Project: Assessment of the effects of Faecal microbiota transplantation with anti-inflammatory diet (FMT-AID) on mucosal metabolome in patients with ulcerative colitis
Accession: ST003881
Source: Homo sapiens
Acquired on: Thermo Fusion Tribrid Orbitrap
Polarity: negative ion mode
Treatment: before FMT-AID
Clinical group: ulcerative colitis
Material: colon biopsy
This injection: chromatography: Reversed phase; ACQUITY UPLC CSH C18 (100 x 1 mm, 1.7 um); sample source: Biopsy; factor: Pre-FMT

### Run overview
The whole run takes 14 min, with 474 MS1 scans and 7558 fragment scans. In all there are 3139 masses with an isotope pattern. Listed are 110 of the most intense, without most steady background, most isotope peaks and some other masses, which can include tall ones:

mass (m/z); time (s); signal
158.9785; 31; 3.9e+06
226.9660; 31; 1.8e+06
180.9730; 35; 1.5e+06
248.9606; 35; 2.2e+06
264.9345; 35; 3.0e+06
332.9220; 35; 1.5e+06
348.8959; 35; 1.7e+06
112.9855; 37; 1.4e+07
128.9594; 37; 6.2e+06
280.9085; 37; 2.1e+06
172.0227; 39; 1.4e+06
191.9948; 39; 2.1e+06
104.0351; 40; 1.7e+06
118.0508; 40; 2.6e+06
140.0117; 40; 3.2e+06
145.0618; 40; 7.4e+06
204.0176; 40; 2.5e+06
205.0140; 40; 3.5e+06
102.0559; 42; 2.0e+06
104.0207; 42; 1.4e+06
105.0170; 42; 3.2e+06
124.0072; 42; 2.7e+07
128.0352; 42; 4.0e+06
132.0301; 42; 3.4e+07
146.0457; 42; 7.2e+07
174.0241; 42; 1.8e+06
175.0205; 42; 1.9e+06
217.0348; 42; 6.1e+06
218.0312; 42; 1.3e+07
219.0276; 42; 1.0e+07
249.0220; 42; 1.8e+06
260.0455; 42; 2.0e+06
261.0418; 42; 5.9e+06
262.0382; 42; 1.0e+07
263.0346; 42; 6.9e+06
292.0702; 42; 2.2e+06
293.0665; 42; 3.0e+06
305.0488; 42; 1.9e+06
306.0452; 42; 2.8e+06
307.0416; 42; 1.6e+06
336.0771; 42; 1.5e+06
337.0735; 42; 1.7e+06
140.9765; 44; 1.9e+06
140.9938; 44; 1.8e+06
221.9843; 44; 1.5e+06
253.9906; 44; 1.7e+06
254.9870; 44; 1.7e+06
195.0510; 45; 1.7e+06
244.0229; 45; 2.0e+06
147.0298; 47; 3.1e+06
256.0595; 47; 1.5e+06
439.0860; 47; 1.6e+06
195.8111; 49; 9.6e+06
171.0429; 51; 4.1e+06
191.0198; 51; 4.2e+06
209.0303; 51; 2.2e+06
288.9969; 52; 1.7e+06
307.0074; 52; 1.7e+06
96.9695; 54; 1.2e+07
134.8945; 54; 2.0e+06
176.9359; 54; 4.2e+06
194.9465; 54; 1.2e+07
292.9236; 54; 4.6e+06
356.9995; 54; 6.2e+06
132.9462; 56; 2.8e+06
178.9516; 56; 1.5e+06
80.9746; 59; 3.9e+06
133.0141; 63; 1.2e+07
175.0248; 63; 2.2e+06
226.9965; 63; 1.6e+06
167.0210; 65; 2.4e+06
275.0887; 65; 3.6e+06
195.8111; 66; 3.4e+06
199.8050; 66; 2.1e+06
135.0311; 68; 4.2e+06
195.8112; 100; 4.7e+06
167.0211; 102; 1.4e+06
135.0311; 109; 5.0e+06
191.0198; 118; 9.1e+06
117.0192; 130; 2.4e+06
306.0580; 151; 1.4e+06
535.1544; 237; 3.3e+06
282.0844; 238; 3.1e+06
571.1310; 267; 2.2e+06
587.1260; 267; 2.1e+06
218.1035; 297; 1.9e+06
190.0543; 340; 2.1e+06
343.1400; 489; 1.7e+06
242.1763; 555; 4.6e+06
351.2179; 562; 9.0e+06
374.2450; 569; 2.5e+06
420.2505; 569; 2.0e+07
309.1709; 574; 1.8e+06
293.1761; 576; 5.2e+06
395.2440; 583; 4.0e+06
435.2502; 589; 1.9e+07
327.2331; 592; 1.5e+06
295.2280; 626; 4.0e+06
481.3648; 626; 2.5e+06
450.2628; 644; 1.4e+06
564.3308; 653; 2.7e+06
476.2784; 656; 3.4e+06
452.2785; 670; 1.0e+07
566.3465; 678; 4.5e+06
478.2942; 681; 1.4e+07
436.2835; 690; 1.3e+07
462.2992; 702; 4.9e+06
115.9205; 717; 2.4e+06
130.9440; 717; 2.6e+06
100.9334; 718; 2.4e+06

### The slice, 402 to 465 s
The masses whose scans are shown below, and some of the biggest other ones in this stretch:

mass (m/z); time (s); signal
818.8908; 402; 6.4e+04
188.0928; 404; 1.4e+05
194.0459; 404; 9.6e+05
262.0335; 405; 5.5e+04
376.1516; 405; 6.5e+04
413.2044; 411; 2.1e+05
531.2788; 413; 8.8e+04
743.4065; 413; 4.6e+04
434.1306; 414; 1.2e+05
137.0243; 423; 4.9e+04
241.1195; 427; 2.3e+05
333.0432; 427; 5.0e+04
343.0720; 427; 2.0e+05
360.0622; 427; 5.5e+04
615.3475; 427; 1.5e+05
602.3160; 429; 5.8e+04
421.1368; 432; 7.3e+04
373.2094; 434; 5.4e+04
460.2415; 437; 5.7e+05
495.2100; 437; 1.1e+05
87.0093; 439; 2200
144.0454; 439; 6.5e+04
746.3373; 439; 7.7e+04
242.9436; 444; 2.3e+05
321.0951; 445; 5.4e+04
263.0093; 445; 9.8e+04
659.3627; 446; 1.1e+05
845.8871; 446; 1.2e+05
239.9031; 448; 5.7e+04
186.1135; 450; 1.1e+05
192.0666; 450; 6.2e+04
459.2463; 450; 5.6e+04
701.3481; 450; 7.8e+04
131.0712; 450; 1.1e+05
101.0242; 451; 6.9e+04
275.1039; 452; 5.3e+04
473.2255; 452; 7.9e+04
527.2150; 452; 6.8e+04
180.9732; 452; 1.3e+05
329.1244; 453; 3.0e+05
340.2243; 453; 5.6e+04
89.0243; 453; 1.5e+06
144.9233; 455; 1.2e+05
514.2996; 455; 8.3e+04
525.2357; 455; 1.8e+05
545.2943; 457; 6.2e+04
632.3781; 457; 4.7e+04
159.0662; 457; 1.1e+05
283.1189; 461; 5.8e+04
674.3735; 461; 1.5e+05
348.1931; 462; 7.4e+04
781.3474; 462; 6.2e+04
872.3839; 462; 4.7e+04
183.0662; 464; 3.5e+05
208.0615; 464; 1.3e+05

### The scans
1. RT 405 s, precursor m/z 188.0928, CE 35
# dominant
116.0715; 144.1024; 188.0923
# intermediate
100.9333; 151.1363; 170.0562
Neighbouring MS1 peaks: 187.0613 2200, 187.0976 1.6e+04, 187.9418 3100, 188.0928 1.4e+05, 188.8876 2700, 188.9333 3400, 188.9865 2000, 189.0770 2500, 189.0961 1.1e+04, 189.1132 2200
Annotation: Likely formula C8H15NO4 ([M-H]-, ion C8H14NO4-). (p = 0.91). Class: Carboxylic acids and derivatives.
Candidates for C8H15NO4 [M-H]-, with the chance of each: N-Lactoyl-valine (N-Lac-Val), CC(O)C(=O)NC(C(=O)O)C(C)C (0.13) | something else (0.87)
Fragment ions: 116.0715: C5H10NO2- loss of C3H4O2 | 144.1024: C7H14NO2- loss of CO2 | 188.0923: C8H14NO4- precursor

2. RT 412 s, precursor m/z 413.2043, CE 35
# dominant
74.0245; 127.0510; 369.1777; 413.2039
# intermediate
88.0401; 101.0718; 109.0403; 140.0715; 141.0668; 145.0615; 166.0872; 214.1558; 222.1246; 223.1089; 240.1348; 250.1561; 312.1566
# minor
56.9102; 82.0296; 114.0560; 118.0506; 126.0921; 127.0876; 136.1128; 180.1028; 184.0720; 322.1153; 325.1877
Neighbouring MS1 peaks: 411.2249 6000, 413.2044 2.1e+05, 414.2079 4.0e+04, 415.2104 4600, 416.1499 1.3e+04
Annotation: Likely formula C18H30N4O7 ([M-H]-, ion C18H29N4O7-). (p = 0.93). Class: Polypeptides.
Fragment ions: 74.0245: C2H4NO2- | 82.0296: C4H4NO- | 88.0401: C3H6NO2- | 101.0718: C4H9N2O- | 109.0403: C5H5N2O- | 114.0560: C5H8NO2- | 118.0506: C4H8NO3- | 126.0921: C7H12NO- | 127.0510: C5H7N2O2- | 127.0876: C6H11N2O- | 136.1128: C9H14N- | 140.0715: C7H10NO2- | 141.0668: C6H9N2O2- | 145.0615: C5H9N2O3- | 166.0872: C9H12NO2- | 180.1028: C10H14NO2- | 184.0720: C7H10N3O3- | 214.1558: C10H20N3O2- | 222.1246: C11H16N3O2- | 223.1089: C11H15N2O3- | 240.1348: C11H18N3O3- | 250.1561: C13H20N3O2- | 312.1566: C14H22N3O5- | 325.1877: C15H25N4O4- loss of C3H4O3 | 369.1777: C16H25N4O6- loss of C2H4O | 413.2039: C18H29N4O7- precursor

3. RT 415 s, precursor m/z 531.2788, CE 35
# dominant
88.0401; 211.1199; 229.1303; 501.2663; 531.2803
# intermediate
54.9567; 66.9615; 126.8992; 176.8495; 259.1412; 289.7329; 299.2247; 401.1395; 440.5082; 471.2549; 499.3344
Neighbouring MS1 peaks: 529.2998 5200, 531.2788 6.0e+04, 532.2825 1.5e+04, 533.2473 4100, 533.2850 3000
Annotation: Composition C22H39N6O9-; not identified further. A better scan would help confirm this. (p = 0.97).
Fragment ions: 88.0401: C3H6NO2- | 211.1199: C9H15N4O2- | 229.1303: C9H17N4O3- | 259.1412: C10H19N4O4- | 501.2663: C21H37N6O8- loss of CH2O | 531.2803: C22H39N6O9- precursor

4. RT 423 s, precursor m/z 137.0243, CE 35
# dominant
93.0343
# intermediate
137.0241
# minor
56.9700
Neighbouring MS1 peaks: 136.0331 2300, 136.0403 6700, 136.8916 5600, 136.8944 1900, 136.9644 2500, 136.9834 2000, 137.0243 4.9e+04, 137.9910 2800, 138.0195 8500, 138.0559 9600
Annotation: Tentative composition C7H5O3-. May be an in-source fragment. (p = 0.72).
Fragment ions: 93.0343: C6H5O- loss of CO2 | 137.0241: C7H5O3- precursor

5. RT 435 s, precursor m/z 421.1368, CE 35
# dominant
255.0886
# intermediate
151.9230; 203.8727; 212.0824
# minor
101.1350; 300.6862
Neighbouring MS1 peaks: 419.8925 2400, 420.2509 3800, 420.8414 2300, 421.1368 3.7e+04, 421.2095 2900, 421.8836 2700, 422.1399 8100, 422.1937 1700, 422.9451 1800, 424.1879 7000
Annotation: Composition C18H21N4O8-; not identified further. (p = 1.00). Class: Pteridines and derivatives.
Fragment ions: 212.0824: C12H10N3O- | 255.0886: C13H11N4O2-

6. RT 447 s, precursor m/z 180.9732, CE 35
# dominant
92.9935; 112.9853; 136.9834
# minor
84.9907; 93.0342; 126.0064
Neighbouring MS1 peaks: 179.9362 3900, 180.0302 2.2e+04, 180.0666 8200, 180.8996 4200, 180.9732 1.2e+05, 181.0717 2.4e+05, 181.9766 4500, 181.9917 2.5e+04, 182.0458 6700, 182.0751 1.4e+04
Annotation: Likely Trifluoroacetic acid, O=C(O)C(F)(F)F (C2HF3O2, [M-H+HCOONa]-). Another ion of the same compound would help confirm this. (p = 0.72) The spectrum may be mixed.
Fragment ions: 84.9907: CF3O- loss of C2HNaO3 | 112.9853: C2F3O2- loss of CHNaO2 | 136.9834: C2HF3NaO2- loss of CO2

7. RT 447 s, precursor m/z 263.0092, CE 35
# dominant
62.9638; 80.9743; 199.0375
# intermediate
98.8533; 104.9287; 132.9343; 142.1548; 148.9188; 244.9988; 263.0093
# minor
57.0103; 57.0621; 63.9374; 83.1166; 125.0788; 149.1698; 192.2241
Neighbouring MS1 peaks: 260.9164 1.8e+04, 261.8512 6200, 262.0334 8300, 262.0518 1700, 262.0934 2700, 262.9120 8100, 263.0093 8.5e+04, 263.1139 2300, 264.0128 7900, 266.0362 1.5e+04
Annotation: Tentative formulas, best first: C5H13O8P2-, score 0.94. Top candidate: [M-H]- of C5H14O8P2. Under C5H13O8P2-: fragments: 244.9988 C5H11O7P2-, 80.9743 H2O3P-. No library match.

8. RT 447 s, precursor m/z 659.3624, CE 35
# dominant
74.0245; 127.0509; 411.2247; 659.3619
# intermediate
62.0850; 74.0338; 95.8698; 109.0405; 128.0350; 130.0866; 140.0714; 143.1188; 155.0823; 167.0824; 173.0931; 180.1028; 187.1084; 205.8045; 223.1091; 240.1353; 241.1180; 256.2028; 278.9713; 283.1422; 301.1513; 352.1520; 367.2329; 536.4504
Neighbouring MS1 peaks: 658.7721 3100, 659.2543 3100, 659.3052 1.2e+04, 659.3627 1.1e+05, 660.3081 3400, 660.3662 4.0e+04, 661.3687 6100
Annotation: Formula: undetermined. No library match.

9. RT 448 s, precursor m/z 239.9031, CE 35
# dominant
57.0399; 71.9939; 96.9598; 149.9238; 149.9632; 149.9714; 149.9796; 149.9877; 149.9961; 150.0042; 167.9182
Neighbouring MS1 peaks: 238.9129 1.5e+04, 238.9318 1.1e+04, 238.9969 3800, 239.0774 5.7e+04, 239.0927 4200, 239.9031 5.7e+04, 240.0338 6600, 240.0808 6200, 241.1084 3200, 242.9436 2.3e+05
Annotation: Probably not a sample metabolite as such: iron adduct ion, FeC3H4O7S-. A better scan would help confirm this. (p = 0.70)

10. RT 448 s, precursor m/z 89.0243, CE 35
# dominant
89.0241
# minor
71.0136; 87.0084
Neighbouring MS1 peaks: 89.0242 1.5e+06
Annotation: Likely formula C3H6O3 ([M-H]-, ion C3H5O3-). (p = 0.97).
Candidates for C3H6O3 [M-H]-, with the chance of each: Lactic acid, CC(O)C(=O)O (0.49) | Dihydroxyacetone, O=C(CO)CO (0.08) | something else (0.43)
Fragment ions: 71.0136: C3H3O2- loss of H2O | 89.0241: C3H5O3- precursor

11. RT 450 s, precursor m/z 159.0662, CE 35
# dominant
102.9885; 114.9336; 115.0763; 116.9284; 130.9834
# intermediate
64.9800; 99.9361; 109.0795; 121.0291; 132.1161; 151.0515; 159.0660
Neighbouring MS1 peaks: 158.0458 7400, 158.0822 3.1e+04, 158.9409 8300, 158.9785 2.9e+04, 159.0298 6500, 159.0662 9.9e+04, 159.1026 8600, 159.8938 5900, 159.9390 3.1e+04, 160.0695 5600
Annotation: Tentative composition C7H11O4-. Some main peaks are unassigned, so the spectrum may be mixed.

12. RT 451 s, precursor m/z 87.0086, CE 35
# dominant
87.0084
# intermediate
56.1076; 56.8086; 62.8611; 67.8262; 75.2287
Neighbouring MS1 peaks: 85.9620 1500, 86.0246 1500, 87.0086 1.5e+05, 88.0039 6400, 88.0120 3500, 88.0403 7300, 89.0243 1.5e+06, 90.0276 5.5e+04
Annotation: Tentative composition C3H3O3-. A better scan would help confirm this. Some main peaks are unassigned, so the spectrum may be mixed.

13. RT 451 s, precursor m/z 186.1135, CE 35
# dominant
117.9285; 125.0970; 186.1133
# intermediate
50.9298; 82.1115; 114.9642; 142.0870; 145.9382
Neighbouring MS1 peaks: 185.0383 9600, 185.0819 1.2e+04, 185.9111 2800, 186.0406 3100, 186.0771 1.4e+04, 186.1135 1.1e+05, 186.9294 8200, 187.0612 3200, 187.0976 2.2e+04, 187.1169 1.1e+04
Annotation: Tentative composition C9H16NO3-. (p = 0.71).
Fragment ions: 125.0970: C8H13O- loss of CH3NO2 | 142.0870: C7H12NO2- loss of C2H4O | 186.1133: C9H16NO3- precursor

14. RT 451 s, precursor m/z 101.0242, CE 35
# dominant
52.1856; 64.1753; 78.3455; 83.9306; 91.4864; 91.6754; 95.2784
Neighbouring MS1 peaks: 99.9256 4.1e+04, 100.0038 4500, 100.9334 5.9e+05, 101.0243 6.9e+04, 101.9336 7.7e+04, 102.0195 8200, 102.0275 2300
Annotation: Tentative composition C4H5O3-. May be an in-source fragment. Some main peaks are unassigned, so the spectrum may be mixed. The spectrum may be mixed.

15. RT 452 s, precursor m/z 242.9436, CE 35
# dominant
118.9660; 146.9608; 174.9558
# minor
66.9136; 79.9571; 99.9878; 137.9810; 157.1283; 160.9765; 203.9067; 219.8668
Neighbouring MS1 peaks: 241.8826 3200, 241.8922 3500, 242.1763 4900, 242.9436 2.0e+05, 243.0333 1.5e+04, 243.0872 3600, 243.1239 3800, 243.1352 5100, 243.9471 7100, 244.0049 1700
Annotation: Reads as inorganic or metal-containing ion. A better scan would help confirm this. (p = 0.78)

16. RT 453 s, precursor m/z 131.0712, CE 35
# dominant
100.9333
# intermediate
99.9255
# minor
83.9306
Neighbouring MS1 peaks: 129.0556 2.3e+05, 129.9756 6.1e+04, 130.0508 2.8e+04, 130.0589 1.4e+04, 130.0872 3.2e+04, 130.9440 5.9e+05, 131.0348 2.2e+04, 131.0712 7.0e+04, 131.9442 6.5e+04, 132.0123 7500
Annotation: Reads as inorganic or metal-containing ion. (p = 0.80) The spectrum may be mixed.

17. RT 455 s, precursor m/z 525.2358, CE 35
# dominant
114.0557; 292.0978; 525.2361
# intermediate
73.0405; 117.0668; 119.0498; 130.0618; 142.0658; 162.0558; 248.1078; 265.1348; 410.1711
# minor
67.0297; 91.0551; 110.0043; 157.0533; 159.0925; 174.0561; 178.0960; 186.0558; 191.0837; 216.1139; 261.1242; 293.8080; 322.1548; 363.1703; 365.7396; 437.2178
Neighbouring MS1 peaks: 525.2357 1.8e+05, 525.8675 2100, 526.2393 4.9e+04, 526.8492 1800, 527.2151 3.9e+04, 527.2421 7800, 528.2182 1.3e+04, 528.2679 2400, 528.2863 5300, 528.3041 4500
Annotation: Likely formula C27H34N4O7 ([M-H]-, ion C27H33N4O7-). (p = 0.99).
Candidates for C27H34N4O7 [M-H]-, with the chance of each: CC(O)C(N)C(=O)NC(Cc1ccc(O)cc1)C(=O)NC(Cc1ccccc1)C(=O)N1CCCC1C(=O)O (in silico) (0.22) | something else (0.78)
Fragment ions: 73.0405: C2H5N2O- | 114.0557: C5H8NO2- | 117.0668: C4H9N2O2- | 119.0498: C8H7O- | 130.0618: C4H8N3O2- | 142.0658: C10H8N- | 162.0558: C9H8NO2- | 174.0561: C10H8NO2- | 186.0558: C11H8NO2- | 216.1139: C12H14N3O- | 248.1078: C17H14NO- | 265.1348: C17H17N2O- | 292.0978: C18H14NO3- | 322.1548: C19H20N3O2- | 410.1711: C22H24N3O5- | 525.2361: C27H33N4O7- precursor

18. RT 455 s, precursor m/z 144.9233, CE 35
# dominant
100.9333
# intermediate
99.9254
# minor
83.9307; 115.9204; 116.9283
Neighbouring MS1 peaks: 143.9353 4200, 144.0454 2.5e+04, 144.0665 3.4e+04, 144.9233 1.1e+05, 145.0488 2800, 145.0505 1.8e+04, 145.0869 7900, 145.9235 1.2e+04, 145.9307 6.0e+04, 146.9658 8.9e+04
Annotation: Reads as inorganic or metal-containing ion. (p = 0.80)

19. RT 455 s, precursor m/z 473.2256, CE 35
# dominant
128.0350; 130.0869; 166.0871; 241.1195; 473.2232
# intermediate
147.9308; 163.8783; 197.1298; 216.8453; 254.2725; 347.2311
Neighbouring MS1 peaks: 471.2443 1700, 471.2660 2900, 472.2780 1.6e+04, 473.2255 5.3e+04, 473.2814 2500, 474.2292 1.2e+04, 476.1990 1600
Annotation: Likely formula C20H34N4O9 ([M-H]-, ion C20H33N4O9-). (p = 0.85). Class: Polypeptides. A better scan would help confirm this.
Fragment ions: 128.0350: C5H6NO3- | 130.0869: C6H12NO2- | 166.0871: C9H12NO2- | 197.1298: C10H17N2O2- | 241.1195: C11H17N2O4- | 473.2232: C20H33N4O9- precursor

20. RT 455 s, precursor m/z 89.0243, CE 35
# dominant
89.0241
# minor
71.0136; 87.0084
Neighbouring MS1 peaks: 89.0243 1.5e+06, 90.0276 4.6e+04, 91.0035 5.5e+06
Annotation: Likely formula C3H6O3 ([M-H]-, ion C3H5O3-). (p = 0.97).
Candidates for C3H6O3 [M-H]-, with the chance of each: Lactic acid, CC(O)C(=O)O (0.49) | Dihydroxyacetone, O=C(CO)CO (0.08) | something else (0.43)
Fragment ions: 71.0136: C3H3O2- loss of H2O | 89.0241: C3H5O3- precursor

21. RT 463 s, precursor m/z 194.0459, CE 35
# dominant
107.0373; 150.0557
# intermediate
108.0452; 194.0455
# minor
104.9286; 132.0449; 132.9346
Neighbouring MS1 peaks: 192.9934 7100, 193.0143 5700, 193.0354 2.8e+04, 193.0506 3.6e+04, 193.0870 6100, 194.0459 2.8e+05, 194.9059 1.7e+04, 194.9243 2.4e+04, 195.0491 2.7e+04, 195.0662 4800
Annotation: Best structure, with high confidence: N-Acetyl Mesalazine, CC(=O)Nc1ccc(O)c(C(=O)O)c1 (C9H9NO4, [M-H]-). (p = 0.96). Class: Benzene and substituted derivatives.
Candidates for C9H9NO4 [M-H]-, with the chance of each: N-Acetyl Mesalazine, CC(=O)Nc1ccc(O)c(C(=O)O)c1 (0.96) | something else (0.04)
Fragment ions: 107.0373: C6H5NO-• | 108.0452: C6H6NO- loss of C3H2O3 | 150.0557: C8H8NO2- loss of CO2 | 194.0455: C9H8NO4- precursor

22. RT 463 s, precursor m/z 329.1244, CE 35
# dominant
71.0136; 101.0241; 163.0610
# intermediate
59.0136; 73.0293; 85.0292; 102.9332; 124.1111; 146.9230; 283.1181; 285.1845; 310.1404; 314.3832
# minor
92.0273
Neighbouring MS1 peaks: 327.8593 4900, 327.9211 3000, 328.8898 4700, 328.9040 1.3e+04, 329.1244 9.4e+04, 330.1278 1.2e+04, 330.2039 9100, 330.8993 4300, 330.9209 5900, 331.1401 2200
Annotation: Composition C15H21O8-; not identified further. (p = 1.00).
Fragment ions: 59.0136: C2H3O2- | 71.0136: C3H3O2- | 73.0293: C3H5O2- | 85.0292: C4H5O2- | 101.0241: C4H5O3- | 163.0610: C6H11O5- | 283.1181: C14H19O6- loss of CH2O2

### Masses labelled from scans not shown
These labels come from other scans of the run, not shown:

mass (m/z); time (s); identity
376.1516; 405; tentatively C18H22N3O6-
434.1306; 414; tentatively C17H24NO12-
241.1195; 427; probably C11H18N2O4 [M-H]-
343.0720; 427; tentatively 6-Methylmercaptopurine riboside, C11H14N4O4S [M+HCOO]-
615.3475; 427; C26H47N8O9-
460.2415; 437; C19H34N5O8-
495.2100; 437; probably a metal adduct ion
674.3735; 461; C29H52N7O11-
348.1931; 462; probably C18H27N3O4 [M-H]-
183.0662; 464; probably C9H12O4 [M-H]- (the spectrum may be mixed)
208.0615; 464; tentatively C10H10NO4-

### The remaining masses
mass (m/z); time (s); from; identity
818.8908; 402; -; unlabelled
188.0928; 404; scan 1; probably C8H15NO4 [M-H]-
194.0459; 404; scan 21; N-Acetyl Mesalazine, C9H9NO4 [M-H]-
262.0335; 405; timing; probably [M-H+HCOONa]- of the molecule that gives 194.0459 (N-Acetyl Mesalazine)
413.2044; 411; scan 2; probably C18H30N4O7 [M-H]-
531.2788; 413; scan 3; probably C22H39N6O9-
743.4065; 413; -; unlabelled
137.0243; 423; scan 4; tentatively C7H5O3-
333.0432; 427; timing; probably [M+Cl]- of the molecule that gives 343.0720 (tentatively 6-Methylmercaptopurine riboside)
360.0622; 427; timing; probably [M+NO3]- of the molecule that gives 343.0720 (tentatively 6-Methylmercaptopurine riboside)
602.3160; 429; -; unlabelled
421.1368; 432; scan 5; C18H21N4O8-
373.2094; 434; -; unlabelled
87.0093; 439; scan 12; tentatively C3H3O3- (the spectrum may be mixed)
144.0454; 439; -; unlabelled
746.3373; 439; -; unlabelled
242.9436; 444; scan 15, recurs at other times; probably an inorganic or metal-containing ion (perhaps background, or a peak's tail)
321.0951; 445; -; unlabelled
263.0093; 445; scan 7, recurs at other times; unlabelled (perhaps background, or a peak's tail)
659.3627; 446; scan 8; unlabelled
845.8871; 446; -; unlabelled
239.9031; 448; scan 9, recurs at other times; probably an iron adduct ion (perhaps background, or a peak's tail)
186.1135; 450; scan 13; tentatively C9H16NO3-
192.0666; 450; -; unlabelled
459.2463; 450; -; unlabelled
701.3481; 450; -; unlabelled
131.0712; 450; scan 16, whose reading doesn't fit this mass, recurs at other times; unlabelled (perhaps background, or a peak's tail)
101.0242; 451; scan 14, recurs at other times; tentatively C4H5O3- (the spectrum may be mixed) (perhaps background, or a peak's tail)
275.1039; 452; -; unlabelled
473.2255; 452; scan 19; probably C20H34N4O9 [M-H]-
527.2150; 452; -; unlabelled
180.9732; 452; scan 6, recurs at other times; likely Trifluoroacetic acid, C2HF3O2 [M-H+HCOONa]- (the spectrum may be mixed), usually a lab contaminant (perhaps background, or a peak's tail)
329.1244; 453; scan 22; C15H21O8-
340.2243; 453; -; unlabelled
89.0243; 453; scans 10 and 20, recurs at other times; probably C3H6O3 [M-H]- (perhaps background, or a peak's tail)
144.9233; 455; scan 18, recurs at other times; probably an inorganic or metal-containing ion (perhaps background, or a peak's tail)
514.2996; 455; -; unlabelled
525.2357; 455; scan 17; probably C27H34N4O7 [M-H]-
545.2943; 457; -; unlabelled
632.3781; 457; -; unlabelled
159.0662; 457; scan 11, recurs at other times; tentatively C7H11O4- (the spectrum may be mixed) (perhaps background, or a peak's tail)
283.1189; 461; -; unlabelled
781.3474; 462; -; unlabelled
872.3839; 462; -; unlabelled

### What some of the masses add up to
- At 404 s, 2 masses probably come from one molecule, N-Acetyl Mesalazine (C9H9NO4): 194.0459 [M-H]- and 262.0335 [M-H+HCOONa]-.
- At 427 s, 3 masses probably come from one molecule, tentatively 6-Methylmercaptopurine riboside (C11H14N4O4S): 343.0720 [M+HCOO]-, 333.0432 [M+Cl]- and 360.0622 [M+NO3]-.